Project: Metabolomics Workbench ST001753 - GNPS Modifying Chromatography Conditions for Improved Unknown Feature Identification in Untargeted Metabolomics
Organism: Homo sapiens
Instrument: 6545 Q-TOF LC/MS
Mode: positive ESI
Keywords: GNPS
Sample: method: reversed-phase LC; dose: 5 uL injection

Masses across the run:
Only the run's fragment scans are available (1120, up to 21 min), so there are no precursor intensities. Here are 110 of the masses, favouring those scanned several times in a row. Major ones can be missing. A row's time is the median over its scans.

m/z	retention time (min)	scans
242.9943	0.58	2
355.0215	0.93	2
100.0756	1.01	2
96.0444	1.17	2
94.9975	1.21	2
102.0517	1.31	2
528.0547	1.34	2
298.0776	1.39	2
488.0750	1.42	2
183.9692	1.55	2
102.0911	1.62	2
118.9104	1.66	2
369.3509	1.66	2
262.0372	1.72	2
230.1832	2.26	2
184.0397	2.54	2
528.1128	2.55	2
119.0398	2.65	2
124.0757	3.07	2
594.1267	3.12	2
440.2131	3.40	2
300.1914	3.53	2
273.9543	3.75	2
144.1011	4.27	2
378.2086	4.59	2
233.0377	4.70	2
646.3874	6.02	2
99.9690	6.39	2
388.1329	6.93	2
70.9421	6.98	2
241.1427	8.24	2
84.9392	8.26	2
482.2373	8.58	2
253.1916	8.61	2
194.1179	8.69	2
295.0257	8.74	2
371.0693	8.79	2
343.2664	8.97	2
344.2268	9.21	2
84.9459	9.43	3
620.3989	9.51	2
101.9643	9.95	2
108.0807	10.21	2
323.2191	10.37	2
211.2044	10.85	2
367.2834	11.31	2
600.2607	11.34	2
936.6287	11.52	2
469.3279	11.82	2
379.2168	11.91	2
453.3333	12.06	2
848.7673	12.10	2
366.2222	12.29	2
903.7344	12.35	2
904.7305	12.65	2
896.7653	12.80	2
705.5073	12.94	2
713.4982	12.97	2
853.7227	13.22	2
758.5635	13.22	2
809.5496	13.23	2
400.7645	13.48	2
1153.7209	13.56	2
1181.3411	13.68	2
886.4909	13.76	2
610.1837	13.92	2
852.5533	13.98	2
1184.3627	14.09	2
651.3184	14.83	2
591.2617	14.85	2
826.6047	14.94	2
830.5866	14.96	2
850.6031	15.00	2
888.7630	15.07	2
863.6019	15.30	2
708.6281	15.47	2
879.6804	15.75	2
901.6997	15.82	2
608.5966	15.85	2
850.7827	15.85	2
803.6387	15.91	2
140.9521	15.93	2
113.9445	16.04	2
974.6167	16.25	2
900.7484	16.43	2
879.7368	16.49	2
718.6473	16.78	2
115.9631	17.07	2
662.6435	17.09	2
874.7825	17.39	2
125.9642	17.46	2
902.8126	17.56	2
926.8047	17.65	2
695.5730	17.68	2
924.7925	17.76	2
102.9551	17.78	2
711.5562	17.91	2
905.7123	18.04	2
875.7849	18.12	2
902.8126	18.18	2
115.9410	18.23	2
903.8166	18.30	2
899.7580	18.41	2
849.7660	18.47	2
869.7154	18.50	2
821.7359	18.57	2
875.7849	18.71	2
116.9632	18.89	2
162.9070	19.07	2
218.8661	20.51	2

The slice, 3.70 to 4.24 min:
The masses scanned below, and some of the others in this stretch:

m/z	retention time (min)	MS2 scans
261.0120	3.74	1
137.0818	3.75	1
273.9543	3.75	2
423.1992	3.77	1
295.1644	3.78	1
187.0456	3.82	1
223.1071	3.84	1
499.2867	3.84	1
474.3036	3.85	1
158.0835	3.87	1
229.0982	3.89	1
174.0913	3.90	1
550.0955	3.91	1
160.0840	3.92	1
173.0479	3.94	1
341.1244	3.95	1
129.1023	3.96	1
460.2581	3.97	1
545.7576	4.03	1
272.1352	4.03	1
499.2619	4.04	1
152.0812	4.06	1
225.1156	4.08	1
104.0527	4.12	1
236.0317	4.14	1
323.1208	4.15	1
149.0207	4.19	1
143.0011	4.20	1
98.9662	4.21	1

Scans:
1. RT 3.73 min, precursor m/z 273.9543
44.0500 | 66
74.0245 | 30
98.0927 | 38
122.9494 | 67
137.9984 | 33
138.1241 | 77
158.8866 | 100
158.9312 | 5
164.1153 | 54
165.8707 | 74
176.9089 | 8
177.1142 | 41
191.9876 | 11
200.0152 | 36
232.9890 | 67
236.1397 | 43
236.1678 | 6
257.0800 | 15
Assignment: Small ions: 44.0500 C2H6N+.

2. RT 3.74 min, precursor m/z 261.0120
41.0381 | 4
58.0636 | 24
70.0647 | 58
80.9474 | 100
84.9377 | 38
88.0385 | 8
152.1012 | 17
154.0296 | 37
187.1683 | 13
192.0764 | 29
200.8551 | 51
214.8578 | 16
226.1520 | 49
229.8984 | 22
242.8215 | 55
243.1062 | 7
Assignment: Neutral losses: C6H12O6 to 80.9474.

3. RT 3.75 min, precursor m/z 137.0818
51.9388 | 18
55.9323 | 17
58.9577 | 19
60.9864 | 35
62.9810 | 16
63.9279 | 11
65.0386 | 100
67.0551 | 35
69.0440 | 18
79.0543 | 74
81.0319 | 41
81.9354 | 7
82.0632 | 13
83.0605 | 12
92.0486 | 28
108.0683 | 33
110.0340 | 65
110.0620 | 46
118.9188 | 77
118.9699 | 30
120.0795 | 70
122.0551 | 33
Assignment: Tentative composition C6H9N4+. Much of the strong signal is not assigned to this ion.

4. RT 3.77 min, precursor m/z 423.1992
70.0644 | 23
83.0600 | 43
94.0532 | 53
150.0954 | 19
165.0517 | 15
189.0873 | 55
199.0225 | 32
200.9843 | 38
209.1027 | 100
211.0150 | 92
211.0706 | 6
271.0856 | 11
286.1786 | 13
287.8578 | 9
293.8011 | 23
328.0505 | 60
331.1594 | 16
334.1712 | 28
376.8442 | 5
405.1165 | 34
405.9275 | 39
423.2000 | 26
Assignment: Small ions: 83.0600 C4H7N2+, 70.0644 C4H8N+. Possible markers: 70.0644 (proline immonium).

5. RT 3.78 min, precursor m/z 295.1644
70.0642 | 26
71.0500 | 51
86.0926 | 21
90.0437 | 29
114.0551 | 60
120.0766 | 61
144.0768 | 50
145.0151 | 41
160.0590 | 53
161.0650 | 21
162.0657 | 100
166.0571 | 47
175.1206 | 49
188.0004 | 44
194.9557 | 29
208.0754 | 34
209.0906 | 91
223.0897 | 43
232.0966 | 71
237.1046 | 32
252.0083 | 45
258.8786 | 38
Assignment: Tentative composition C15H23N2O4+. This spectrum alone may not be enough to confirm it.

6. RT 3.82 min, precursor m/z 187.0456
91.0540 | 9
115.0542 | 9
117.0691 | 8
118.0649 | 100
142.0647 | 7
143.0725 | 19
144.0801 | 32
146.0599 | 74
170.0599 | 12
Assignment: Small ions: 142.0647 C10H8N+, 118.0649 C8H8N+, 115.0542 C9H7+, 91.0540 C7H7+.

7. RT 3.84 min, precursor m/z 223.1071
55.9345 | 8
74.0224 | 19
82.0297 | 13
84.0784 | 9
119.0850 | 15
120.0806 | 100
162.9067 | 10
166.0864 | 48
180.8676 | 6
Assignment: [M+H]+ of C11H14N2O3; probably Glycyl-phenylalanine, NCC(=O)NC(Cc1ccccc1)C(=O)O or a near isomer. (p = 0.88). Likely class: Carboxylic acids and derivatives.
Peaks: 74.0224 C2H4NO2+; 82.0297 C4H4NO+; 119.0850 C9H11+; 120.0806 C8H10N+; 166.0864 C9H12NO2+ (loss of C2H3NO)

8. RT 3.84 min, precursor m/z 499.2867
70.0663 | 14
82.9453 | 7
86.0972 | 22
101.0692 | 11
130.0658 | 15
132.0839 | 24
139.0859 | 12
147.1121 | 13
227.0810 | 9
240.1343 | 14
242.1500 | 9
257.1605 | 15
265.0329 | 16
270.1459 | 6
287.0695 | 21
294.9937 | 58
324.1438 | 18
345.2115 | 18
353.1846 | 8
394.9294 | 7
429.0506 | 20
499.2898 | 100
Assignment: Small ions: 147.1121 C6H15N2O2+, 130.0658 C9H8N+, 86.0972 C5H12N+. Possible markers: 130.0658 (indole methylene), 86.0972 (leucine or isoleucine immonium).

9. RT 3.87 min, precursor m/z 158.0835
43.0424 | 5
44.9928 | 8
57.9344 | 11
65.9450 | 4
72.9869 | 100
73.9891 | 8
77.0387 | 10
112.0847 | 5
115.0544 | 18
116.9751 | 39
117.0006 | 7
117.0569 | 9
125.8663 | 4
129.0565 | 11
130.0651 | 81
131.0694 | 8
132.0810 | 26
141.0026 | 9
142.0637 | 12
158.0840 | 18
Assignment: Small ions: 130.0651 C9H8N+, 115.0544 C9H7+. Possible markers: 130.0651 (indole methylene).

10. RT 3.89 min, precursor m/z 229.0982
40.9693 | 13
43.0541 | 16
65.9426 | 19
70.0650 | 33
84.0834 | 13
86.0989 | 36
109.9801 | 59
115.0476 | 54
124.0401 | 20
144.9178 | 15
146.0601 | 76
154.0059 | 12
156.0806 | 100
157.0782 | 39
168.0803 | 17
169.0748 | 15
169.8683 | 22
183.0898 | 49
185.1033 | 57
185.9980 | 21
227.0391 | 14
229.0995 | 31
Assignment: Tentative composition C13H13N2O2+.

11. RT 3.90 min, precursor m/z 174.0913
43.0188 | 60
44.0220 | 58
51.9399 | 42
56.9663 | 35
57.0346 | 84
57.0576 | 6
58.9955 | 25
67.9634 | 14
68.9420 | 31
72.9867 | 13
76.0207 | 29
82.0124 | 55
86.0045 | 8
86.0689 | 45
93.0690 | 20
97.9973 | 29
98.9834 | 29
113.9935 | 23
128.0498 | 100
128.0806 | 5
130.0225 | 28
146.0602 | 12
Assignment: Tentative composition C11H12NO+. Much of the strong signal is not assigned to this ion.

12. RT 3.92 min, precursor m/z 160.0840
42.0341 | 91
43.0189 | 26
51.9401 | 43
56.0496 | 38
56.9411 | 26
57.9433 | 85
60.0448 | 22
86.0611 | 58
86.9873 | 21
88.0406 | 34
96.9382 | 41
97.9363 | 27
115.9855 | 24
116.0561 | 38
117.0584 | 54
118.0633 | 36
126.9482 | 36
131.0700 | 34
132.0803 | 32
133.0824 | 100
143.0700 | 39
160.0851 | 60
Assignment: Small ions: 86.0611 C4H8NO+, 56.0496 C3H6N+, 42.0341 C2H4N+.

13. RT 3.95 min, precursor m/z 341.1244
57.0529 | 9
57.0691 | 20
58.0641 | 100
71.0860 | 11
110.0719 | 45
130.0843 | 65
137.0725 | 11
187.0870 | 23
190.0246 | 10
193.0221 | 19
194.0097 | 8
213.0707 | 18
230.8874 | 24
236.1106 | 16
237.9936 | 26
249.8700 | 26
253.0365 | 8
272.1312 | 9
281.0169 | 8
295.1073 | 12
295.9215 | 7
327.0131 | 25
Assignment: Small ions: 71.0860 C5H11+, 58.0641 C3H8N+, 57.0691 C4H9+.

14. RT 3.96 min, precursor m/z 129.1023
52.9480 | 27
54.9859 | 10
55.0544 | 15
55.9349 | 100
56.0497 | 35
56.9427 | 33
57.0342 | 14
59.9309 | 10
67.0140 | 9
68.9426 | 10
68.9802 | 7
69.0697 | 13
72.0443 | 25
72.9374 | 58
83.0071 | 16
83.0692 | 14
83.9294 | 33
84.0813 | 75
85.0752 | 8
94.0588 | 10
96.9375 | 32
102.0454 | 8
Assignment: Likely formula C6H12N2O ([M+H]+, ion C6H13N2O+). Much of the strong signal is not assigned to this ion.

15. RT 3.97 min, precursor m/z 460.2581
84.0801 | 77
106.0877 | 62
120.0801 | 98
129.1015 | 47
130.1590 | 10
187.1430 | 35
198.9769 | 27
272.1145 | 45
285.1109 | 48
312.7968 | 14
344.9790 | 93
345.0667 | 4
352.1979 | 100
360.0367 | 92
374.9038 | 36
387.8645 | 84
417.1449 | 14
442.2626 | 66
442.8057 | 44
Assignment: Small ions: 130.1590 C8H20N+, 120.0801 C8H10N+, 84.0801 C5H10N+. Possible markers: 120.0801 (phenylalanine immonium), 84.0801 (lysine or pipecolate immonium).

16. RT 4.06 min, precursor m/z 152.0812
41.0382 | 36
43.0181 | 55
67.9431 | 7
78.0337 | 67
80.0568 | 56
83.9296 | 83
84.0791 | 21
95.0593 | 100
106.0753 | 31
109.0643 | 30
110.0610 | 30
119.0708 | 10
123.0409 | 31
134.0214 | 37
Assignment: Neutral losses: CH2O2 to 106.0753. Small ions: 110.0610 C6H8NO+, 78.0337 C5H4N+, 43.0181 C2H3O+, 41.0382 C3H5+.

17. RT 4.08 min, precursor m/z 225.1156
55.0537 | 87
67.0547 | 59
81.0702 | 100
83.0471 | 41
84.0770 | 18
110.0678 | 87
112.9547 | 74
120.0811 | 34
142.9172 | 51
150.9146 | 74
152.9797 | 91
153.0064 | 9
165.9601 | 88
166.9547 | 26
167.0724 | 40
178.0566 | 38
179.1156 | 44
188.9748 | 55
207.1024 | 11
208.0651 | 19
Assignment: Small ions: 120.0811 C8H10N+, 81.0702 C6H9+, 67.0547 C5H7+, 55.0537 C4H7+. Possible markers: 120.0811 (phenylalanine immonium).

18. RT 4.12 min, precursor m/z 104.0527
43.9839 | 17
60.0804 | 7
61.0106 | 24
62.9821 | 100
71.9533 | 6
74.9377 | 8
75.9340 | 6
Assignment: Tentative composition C4H10NS+. This spectrum alone may not be enough to confirm it. Much of the strong signal is not assigned to this ion.

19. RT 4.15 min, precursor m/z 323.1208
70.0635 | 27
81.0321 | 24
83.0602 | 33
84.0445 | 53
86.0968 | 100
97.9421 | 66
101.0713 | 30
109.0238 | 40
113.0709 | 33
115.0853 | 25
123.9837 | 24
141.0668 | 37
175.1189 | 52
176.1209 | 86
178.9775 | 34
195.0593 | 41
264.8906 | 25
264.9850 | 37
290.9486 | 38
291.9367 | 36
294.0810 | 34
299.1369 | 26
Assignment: Small ions: 115.0853 C5H11N2O+, 113.0709 C5H9N2O+, 101.0713 C4H9N2O+, 86.0968 C5H12N+, 84.0445 C4H6NO+, 83.0602 C4H7N2+. Possible markers: 86.0968 (leucine or isoleucine immonium), 84.0445 (glutamate or glutamine fragment).

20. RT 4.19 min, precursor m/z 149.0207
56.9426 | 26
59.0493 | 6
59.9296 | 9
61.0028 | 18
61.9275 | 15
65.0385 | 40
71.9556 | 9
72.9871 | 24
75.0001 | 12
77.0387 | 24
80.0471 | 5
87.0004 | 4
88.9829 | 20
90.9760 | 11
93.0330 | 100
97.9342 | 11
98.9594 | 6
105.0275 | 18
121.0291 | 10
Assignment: Small ions: 77.0387 C6H5+, 65.0385 C5H5+.

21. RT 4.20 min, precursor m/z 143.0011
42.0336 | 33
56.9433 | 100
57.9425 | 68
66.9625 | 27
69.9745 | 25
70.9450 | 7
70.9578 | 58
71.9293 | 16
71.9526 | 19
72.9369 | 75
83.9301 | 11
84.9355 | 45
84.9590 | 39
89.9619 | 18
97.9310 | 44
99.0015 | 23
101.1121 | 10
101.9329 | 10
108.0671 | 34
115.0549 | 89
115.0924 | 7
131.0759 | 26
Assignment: Small ions: 42.0336 C2H4N+.

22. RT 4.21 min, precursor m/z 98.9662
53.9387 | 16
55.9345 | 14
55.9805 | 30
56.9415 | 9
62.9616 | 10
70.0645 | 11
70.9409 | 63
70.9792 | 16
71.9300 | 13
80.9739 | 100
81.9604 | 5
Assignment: Likely inorganic or metal-containing ion. (p = 0.80)

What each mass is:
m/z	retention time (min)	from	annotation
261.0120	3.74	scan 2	unassigned
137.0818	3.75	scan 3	tentatively C6H9N4+ (the spectrum may be mixed)
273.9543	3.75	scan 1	unassigned
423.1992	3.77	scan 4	unassigned
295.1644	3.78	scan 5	tentatively C15H23N2O4+
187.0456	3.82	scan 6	unassigned
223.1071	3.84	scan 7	likely Glycyl-phenylalanine or an isomer, C11H14N2O3 [M+H]+
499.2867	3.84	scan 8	unassigned
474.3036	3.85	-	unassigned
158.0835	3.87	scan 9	unassigned
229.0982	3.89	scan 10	tentatively C13H13N2O2+
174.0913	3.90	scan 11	tentatively C11H12NO+ (the spectrum may be mixed)
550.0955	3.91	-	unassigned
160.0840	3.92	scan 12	unassigned
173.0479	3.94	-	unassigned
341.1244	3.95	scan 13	unassigned
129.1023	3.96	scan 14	probably C6H12N2O [M+H]+ (the spectrum may be mixed)
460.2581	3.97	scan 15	unassigned
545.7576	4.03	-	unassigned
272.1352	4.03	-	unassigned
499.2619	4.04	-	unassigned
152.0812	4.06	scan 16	unassigned
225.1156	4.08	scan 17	unassigned
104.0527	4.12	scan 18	tentatively C4H10NS+ (the spectrum may be mixed)
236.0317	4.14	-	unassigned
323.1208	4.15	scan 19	unassigned
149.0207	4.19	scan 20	unassigned
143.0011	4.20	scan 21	unassigned
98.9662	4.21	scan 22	probably an inorganic or metal-containing ion